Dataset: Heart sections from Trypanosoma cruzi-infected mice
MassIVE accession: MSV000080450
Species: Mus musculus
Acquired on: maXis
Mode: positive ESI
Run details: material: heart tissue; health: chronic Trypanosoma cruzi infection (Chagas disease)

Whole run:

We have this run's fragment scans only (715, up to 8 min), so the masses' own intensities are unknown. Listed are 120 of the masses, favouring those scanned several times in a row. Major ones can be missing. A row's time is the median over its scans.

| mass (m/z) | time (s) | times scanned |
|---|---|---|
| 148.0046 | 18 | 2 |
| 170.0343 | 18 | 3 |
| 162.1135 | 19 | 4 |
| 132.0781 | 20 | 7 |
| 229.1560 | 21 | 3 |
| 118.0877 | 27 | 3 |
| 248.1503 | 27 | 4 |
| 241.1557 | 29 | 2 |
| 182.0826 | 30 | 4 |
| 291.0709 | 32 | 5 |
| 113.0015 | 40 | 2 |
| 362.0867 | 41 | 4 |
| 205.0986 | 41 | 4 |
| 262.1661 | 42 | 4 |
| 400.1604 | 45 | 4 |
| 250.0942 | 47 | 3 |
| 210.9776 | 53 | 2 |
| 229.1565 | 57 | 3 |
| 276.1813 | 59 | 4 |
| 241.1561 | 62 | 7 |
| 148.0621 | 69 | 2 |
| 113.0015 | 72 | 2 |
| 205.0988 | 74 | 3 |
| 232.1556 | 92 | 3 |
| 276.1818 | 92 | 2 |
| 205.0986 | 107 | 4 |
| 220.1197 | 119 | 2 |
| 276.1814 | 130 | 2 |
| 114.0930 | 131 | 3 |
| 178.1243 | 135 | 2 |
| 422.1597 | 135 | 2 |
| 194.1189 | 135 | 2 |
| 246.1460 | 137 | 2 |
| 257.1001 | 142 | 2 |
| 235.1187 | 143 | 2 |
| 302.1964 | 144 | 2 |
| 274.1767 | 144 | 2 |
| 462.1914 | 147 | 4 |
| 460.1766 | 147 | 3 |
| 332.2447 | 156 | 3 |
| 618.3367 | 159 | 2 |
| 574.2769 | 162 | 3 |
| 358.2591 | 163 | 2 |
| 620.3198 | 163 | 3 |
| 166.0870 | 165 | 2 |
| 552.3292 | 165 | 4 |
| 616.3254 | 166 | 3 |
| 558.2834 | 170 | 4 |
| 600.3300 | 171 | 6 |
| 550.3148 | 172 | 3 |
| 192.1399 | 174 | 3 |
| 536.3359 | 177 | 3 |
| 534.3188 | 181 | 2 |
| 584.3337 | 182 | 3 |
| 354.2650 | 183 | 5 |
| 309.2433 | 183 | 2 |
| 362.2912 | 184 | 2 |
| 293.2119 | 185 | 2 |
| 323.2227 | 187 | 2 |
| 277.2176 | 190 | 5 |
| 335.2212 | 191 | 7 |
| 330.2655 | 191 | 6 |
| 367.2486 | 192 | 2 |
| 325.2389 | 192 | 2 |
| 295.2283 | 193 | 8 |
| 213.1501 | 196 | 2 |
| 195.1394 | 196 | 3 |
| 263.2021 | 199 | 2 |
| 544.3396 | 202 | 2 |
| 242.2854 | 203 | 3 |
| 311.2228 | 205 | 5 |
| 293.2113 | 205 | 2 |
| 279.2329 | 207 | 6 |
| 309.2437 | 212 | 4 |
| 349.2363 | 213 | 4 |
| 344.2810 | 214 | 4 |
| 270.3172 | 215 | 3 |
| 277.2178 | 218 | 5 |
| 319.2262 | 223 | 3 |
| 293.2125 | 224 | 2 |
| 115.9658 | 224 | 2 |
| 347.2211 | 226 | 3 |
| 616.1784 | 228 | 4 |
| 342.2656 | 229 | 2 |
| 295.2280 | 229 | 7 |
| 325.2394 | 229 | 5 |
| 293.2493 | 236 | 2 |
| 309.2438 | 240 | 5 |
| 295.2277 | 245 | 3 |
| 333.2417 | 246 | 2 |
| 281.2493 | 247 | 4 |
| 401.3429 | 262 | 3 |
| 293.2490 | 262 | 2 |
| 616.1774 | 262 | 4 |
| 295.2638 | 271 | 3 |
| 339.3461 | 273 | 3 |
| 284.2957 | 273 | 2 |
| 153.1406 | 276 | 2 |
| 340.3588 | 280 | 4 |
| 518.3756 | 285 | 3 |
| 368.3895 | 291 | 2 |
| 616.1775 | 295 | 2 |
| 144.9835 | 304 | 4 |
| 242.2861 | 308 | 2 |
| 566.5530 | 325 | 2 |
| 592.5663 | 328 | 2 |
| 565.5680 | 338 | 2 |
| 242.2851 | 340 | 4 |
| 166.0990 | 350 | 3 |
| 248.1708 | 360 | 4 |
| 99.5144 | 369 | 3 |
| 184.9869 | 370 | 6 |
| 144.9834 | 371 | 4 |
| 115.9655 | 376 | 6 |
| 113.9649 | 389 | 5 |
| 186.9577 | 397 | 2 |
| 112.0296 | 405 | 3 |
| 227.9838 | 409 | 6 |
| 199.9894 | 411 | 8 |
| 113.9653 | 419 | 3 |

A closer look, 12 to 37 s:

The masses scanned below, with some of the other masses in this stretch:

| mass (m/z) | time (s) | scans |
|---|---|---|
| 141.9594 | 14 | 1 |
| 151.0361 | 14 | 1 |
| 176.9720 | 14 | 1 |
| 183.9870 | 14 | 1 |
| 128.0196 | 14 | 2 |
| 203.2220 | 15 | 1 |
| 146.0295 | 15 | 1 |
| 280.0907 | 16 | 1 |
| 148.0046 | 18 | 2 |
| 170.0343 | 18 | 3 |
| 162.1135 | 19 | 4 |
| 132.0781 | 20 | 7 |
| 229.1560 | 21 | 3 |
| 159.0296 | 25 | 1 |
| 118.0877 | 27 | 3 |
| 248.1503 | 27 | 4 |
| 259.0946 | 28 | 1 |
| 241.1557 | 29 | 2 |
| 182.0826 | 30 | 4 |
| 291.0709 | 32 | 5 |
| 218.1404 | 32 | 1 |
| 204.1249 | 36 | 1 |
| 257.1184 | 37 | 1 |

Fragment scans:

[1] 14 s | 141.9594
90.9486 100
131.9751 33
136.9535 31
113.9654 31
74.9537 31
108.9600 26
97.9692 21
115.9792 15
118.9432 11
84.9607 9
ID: Likely inorganic or metal-containing ion.

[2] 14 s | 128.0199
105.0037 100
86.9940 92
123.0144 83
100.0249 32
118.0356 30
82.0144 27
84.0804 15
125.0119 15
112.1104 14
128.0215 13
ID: Likely magnesium adduct ion: MgC3H6NO3+.

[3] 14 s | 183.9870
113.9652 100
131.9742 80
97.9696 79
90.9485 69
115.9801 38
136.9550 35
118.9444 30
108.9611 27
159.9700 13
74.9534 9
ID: Likely inorganic or metal-containing ion.

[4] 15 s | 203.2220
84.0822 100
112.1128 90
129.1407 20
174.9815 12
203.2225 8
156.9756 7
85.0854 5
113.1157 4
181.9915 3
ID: [M+H]+ of C10H26N4, probably Spermine, NCCCNCCCCNCCCN. Likely class: Organonitrogen compounds.
Peak assignments: 84.0822 C5H10N+ | 129.1407 C7H17N2+ loss of C3H10N2
Possible structures for C10H26N4 [M+H]+ (probability): 0.87 Spermine, NCCCNCCCCNCCCN | 0.13 not listed

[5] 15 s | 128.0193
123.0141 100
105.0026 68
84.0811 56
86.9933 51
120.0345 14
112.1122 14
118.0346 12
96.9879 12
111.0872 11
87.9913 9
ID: Likely magnesium adduct ion: MgC3H6NO3+. A better scan would help confirm this.

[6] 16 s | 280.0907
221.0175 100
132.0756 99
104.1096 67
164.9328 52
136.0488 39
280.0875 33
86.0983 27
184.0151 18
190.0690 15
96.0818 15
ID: Ion formula probably C8H20NNaO6P+.

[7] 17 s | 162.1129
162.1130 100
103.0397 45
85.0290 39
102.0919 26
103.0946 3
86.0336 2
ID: The ion is C7H16NO3+. Likely class: Organonitrogen compounds.
Peak assignments: 85.0290 C4H5O2+ | 102.0919 C5H12NO+ loss of C2H4O2 | 103.0397 C4H7O3+ loss of C3H9N | 162.1130 C7H16NO3+ precursor

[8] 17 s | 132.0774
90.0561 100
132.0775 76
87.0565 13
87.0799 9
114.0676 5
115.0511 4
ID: [M+H]+ of C4H9N3O2, probably Creatine, CN(CC(=O)O)C(=N)N. Likely class: Carboxylic acids and derivatives.
Peak assignments: 87.0565 C3H7N2O+ loss of CH3NO | 90.0561 C3H8NO2+ loss of CH2N2 | 114.0676 C4H8N3O+ loss of H2O | 132.0775 C4H10N3O2+ precursor
Possible structures for C4H9N3O2 [M+H]+ (probability): 0.86 Creatine, CN(CC(=O)O)C(=N)N | 0.14 not listed

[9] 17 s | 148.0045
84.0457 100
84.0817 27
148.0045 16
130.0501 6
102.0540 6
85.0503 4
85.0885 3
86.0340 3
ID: The ion is C2H7NNaO3S+. This ion alone may not settle the call. Some main peaks are unassigned, so the spectrum may be mixed.

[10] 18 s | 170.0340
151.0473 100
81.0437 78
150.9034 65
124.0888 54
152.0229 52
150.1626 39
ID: Elutes with scan 8, and together they fit one molecule, C4H9N3O2, as [M+H]+ there and [M+K]+ here. So this ion is probably C4H9KN3O2+.

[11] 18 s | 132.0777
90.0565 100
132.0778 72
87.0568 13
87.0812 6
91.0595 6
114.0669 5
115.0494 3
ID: [M+H]+ of C4H9N3O2, probably Creatine, CN(CC(=O)O)C(=N)N. Likely class: Carboxylic acids and derivatives. A better scan would help confirm this.
Peak assignments: 87.0568 C3H7N2O+ loss of CH3NO | 90.0565 C3H8NO2+ loss of CH2N2 | 114.0669 C4H8N3O+ loss of H2O | 132.0778 C4H10N3O2+ precursor
Possible structures for C4H9N3O2 [M+H]+ (probability): 0.72 Creatine, CN(CC(=O)O)C(=N)N | 0.28 not listed

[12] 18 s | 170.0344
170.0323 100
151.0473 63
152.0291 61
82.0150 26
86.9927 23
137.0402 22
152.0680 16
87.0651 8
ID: Appears at about the same time as scan 8, and the two masses fit one molecule, C4H9N3O2, as [M+H]+ there and [M+K]+ here. The ion is then C4H9KN3O2+.

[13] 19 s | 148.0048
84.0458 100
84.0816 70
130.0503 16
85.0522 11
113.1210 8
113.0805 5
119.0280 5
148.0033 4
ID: [M+H-2H2O]+ of C4H9NO5S, probably Homocysteic acid, NC(CCS(=O)(=O)O)C(=O)O.
Peak assignments: 84.0458 C4H6NO+ loss of O2S
Possible structures for C4H9NO5S [M+H-2H2O]+ (probability): 0.87 Homocysteic acid, NC(CCS(=O)(=O)O)C(=O)O | 0.13 not listed

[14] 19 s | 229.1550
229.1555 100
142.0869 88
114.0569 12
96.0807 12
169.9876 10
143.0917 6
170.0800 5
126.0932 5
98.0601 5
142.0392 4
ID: [M]+ of C11H21N2O3; best candidate, uncertain: Tmap, CC(C(=O)N1CCCC1C(=O)[O-])[N+](C)(C)C.
Peak assignments: 96.0807 C6H10N+ loss of C5H11NO3 | 98.0601 C5H8NO+ loss of C6H13NO2 | 114.0569 C5H8NO2+ loss of C6H13NO | 126.0932 C7H12NO+ loss of C4H9NO2 | 142.0869 C7H12NO2+ loss of C4H9NO | 229.1555 C11H21N2O3+ precursor
Possible structures (probability): 0.68 Tmap, CC(C(=O)N1CCCC1C(=O)[O-])[N+](C)(C)C as [M]+ | 0.03 C[N+](C)(C)CCC(=O)N1CCCC1C(=O)O as [M]+ (in silico) | 0.29 not listed

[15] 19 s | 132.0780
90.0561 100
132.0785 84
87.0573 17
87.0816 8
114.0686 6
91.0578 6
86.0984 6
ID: [M+H]+ of C4H9N3O2; best candidate, uncertain: Creatine, CN(CC(=O)O)C(=N)N. A better scan would help confirm this.
Peak assignments: 87.0573 C3H7N2O+ loss of CH3NO | 90.0561 C3H8NO2+ loss of CH2N2 | 114.0686 C4H8N3O+ loss of H2O | 132.0785 C4H10N3O2+ precursor
Possible structures for C4H9N3O2 [M+H]+ (probability): 0.69 Creatine, CN(CC(=O)O)C(=N)N | 0.31 not listed

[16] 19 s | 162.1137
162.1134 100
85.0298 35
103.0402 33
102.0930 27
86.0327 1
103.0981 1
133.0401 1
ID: The ion is C7H16NO3+. Likely class: Organonitrogen compounds.
Peak assignments: 85.0298 C4H5O2+ | 102.0930 C5H12NO+ loss of C2H4O2 | 103.0402 C4H7O3+ loss of C3H9N | 162.1134 C7H16NO3+ precursor

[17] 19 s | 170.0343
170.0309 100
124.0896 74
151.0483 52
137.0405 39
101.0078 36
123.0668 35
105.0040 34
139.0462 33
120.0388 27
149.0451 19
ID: Appears at about the same time as scan 8, and together they fit one molecule, C4H9N3O2, as [M+H]+ there and [M+K]+ here. The ion is then C4H9KN3O2+.

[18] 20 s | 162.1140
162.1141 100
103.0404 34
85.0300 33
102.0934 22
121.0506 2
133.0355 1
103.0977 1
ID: The ion is C7H16NO3+. Likely class: Organonitrogen compounds.
Peak assignments: 85.0300 C4H5O2+ | 102.0934 C5H12NO+ loss of C2H4O2 | 103.0404 C4H7O3+ loss of C3H9N | 162.1141 C7H16NO3+ precursor

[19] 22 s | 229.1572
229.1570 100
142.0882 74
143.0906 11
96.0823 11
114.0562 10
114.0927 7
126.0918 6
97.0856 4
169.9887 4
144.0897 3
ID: [M]+ of C11H21N2O3; best candidate, uncertain: Tmap, CC(C(=O)N1CCCC1C(=O)[O-])[N+](C)(C)C.
Peak assignments: 96.0823 C6H10N+ loss of C5H11NO3 | 114.0562 C5H8NO2+ loss of C6H13NO | 114.0927 C6H12NO+ loss of C5H9NO2 | 126.0918 C7H12NO+ loss of C4H9NO2 | 142.0882 C7H12NO2+ loss of C4H9NO | 229.1570 C11H21N2O3+ precursor
Possible structures (probability): 0.67 Tmap, CC(C(=O)N1CCCC1C(=O)[O-])[N+](C)(C)C as [M]+ | 0.03 C[N+](C)(C)CCC(=O)N1CCCC1C(=O)O as [M]+ (in silico) | 0.30 not listed

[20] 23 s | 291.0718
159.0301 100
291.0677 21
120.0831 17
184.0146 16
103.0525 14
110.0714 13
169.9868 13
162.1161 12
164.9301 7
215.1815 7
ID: [M+Na]+ of C10H12N4O5; best candidate, uncertain: Inosine, O=c1nc[nH]c2c1ncn2C1OC(CO)C(O)C1O. Likely class: Purine nucleosides. A better scan would help confirm this.
Peak assignments: 120.0831 C8H10N+ loss of C2H2N3NaO5 | 169.9868 C4N3O5+ loss of C6H12NNa
Possible structures for C10H12N4O5 [M+Na]+ (probability): 0.67 Inosine, O=c1nc[nH]c2c1ncn2C1OC(CO)C(O)C1O | 0.03 Allopurinol riboside, OCC1OC(n2ncc3c(O)ncnc32)C(O)C1O | 0.30 not listed

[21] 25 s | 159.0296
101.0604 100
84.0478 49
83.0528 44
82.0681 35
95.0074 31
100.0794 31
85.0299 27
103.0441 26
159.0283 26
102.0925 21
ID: Ion formula probably C6H7O5+. The call may need more than this one scan. Some main peaks are unassigned, so the spectrum may be mixed.

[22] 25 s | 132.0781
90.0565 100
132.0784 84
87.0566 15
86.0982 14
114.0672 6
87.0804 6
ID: Ion formula probably C4H10N3O2+. A better scan would help confirm this.
Peak assignments: 87.0566 C3H7N2O+ loss of CH3NO | 90.0565 C3H8NO2+ loss of CH2N2 | 114.0672 C4H8N3O+ loss of H2O | 132.0784 C4H10N3O2+ precursor
Possible structures for C4H9N3O2 [M+H]+ (probability): 0.45 Creatine, CN(CC(=O)O)C(=N)N | 0.55 not listed

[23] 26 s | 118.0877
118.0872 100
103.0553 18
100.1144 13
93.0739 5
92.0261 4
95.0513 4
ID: Ion formula probably C5H12NO2+. A better scan would help confirm this.

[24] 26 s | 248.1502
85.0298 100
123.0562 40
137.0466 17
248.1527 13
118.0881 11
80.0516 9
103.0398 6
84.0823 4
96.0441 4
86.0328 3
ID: A weak lead: CAR 4:0;O, C11H21NO5, [M+H]+.
Peak assignments: 80.0516 C5H6N+ | 84.0823 C5H10N+ loss of C6H12O5 | 85.0298 C4H5O2+ loss of C7H17NO3 | 103.0398 C4H7O3+ loss of C7H15NO2 | 118.0881 C5H12NO2+ loss of C6H10O3 | 137.0466 C4H9O5+ loss of C7H13N | 248.1527 C11H22NO5+ precursor

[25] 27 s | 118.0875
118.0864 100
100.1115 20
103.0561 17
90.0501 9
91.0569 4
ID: Ion formula probably C5H12NO2+.

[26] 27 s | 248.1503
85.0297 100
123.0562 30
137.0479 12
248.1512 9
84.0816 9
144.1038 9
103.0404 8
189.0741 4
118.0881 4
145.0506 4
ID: Ion formula probably C11H22NO5+.
Peak assignments: 84.0816 C5H10N+ loss of C6H12O5 | 85.0297 C4H5O2+ loss of C7H17NO3 | 103.0404 C4H7O3+ loss of C7H15NO2 | 118.0881 C5H12NO2+ loss of C6H10O3 | 144.1038 C7H14NO2+ loss of C4H8O3 | 248.1512 C11H22NO5+ precursor

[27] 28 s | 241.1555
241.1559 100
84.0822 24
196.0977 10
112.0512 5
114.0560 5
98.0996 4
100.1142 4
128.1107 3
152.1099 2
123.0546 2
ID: Ion formula probably C12H21N2O3+. A better scan would help confirm this.
Peak assignments: 84.0822 C5H10N+ loss of C7H11NO3 | 100.1142 C6H14N+ loss of C6H7NO3 | 114.0560 C5H8NO2+ loss of C7H13NO | 152.1099 C9H14NO+ loss of C3H7NO2 | 196.0977 C10H14NO3+ loss of C2H7N | 241.1559 C12H21N2O3+ precursor

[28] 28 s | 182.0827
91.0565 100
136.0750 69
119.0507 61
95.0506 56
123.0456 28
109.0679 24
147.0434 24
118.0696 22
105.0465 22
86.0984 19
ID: [M+H]+ of C9H11NO3, probably Tyrosine, NC(Cc1ccc(O)cc1)C(=O)O. Likely class: Carboxylic acids and derivatives. A better scan would help confirm this.
Peak assignments: 91.0565 C7H7+ benzyl/tropylium | 95.0506 C6H7O+ loss of C3H5NO2 | 119.0507 C8H7O+ loss of CH5NO2 | 123.0456 C7H7O2+ loss of C2H5NO
Possible structures for C9H11NO3 [M+H]+ (probability): 0.85 Tyrosine, NC(Cc1ccc(O)cc1)C(=O)O | 0.15 not listed

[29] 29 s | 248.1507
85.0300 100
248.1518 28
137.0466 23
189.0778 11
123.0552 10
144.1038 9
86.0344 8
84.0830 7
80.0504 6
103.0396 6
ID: A weak lead: CAR 4:0;O, C11H21NO5, [M+H]+.
Peak assignments: 80.0504 C5H6N+ | 84.0830 C5H10N+ loss of C6H12O5 | 85.0300 C4H5O2+ loss of C7H17NO3 | 103.0396 C4H7O3+ loss of C7H15NO2 | 137.0466 C4H9O5+ loss of C7H13N | 144.1038 C7H14NO2+ loss of C4H8O3 | 189.0778 C8H13O5+ loss of C3H9N | 248.1518 C11H22NO5+ precursor

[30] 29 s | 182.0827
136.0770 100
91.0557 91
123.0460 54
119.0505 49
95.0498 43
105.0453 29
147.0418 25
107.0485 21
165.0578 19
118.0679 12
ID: [M+H]+ of C9H11NO3, probably Tyrosine, NC(Cc1ccc(O)cc1)C(=O)O. Likely class: Carboxylic acids and derivatives.
Peak assignments: 91.0557 C7H7+ benzyl/tropylium | 95.0498 C6H7O+ loss of C3H5NO2 | 107.0485 C7H7O+ hydroxybenzyl | 118.0679 C8H8N+ loss of CH2O2 + H2O | 119.0505 C8H7O+ loss of CH5NO2 | 123.0460 C7H7O2+ loss of C2H5NO | 136.0770 C8H10NO+ tyrosine immonium | 165.0578 C9H9O3+ loss of NH3
Possible structures for C9H11NO3 [M+H]+ (probability): 0.89 Tyrosine, NC(Cc1ccc(O)cc1)C(=O)O | 0.11 not listed

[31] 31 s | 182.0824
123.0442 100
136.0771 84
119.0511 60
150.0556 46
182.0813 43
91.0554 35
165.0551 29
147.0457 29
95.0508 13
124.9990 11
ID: The ion is C9H12NO3+. Likely class: Carboxylic acids and derivatives.
Peak assignments: 91.0554 C7H7+ loss of C2H5NO3 | 95.0508 C6H7O+ loss of C3H5NO2 | 119.0511 C8H7O+ loss of CH5NO2 | 123.0442 C7H7O2+ loss of C2H5NO | 136.0771 C8H10NO+ loss of CH2O2 | 147.0457 C9H7O2+ loss of H2O + NH3 | 150.0556 C8H8NO2+ loss of CH4O | 165.0551 C9H9O3+ loss of NH3 | 182.0813 C9H12NO3+ precursor

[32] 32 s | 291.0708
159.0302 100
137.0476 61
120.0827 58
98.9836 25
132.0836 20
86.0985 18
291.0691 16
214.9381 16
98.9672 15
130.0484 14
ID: [M+Na]+ of C10H12N4O5; best candidate, uncertain: Inosine, O=c1nc[nH]c2c1ncn2C1OC(CO)C(O)C1O. A better scan would help confirm this.
Peak assignments: 120.0827 C8H10N+ loss of C2H2N3NaO5 | 132.0836 C9H10N+ loss of CH2N3NaO5
Possible structures for C10H12N4O5 [M+Na]+ (probability): 0.62 Inosine, O=c1nc[nH]c2c1ncn2C1OC(CO)C(O)C1O | 0.03 Allopurinol riboside, OCC1OC(n2ncc3c(O)ncnc32)C(O)C1O | 0.35 not listed

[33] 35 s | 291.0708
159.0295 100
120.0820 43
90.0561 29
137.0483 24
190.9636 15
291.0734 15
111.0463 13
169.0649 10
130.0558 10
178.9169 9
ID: [M+Na]+ of C10H12N4O5; best candidate, uncertain: Inosine, O=c1nc[nH]c2c1ncn2C1OC(CO)C(O)C1O. A better scan would help confirm this.
Peak assignments: 90.0561 C3H8NO2+ | 111.0463 C6H7O2+ loss of C4H5N4NaO3 | 120.0820 C8H10N+ loss of C2H2N3NaO5 | 137.0483 C5H5N4O+ loss of C5H7NaO4 | 159.0295 C5H4N4NaO+ loss of C5H8O4 | 291.0734 C10H12N4NaO5+ precursor
Possible structures for C10H12N4O5 [M+Na]+ (probability): 0.56 Inosine, O=c1nc[nH]c2c1ncn2C1OC(CO)C(O)C1O | 0.03 Allopurinol riboside, OCC1OC(n2ncc3c(O)ncnc32)C(O)C1O | 0.41 not listed

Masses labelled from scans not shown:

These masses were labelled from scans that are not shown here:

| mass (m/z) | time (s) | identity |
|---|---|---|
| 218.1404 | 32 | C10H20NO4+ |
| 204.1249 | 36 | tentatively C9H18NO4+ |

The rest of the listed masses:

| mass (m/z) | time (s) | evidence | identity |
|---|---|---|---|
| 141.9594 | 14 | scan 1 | probably an inorganic or metal-containing ion |
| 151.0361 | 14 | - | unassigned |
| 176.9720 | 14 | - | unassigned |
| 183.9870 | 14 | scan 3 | probably an inorganic or metal-containing ion |
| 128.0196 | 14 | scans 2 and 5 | probably a magnesium adduct ion |
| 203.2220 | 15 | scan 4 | likely Spermine, C10H26N4 [M+H]+ |
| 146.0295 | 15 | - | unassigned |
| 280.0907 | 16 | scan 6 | tentatively C8H20NNaO6P+ |
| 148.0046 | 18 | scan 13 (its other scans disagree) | likely Homocysteic acid, C4H9NO5S [M+H-2H2O]+ |
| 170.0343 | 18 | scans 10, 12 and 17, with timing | probably [M+K]+ of the molecule that gives 132.0781 (likely Creatine) |
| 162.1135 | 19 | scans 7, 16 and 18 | C7H16NO3+ |
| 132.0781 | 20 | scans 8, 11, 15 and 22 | likely Creatine, C4H9N3O2 [M+H]+ |
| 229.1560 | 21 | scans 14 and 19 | tentatively Tmap, C11H21N2O3 [M]+ |
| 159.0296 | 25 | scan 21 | tentatively C6H7O5+ (the spectrum may be mixed) |
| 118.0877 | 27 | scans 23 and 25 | tentatively C5H12NO2+ |
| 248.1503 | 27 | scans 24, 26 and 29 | tentatively CAR 4:0;O, C11H21NO5 [M+H]+ |
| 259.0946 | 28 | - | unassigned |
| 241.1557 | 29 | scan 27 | tentatively C12H21N2O3+ |
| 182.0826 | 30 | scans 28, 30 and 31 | likely Tyrosine, C9H11NO3 [M+H]+ |
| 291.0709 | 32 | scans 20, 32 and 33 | tentatively Inosine, C10H12N4O5 [M+Na]+ |
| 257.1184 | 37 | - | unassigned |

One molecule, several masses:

- At 20 s, 2 masses probably come from one molecule, likely Creatine (C4H9N3O2): 132.0781 [M+H]+ and 170.0343 [M+K]+.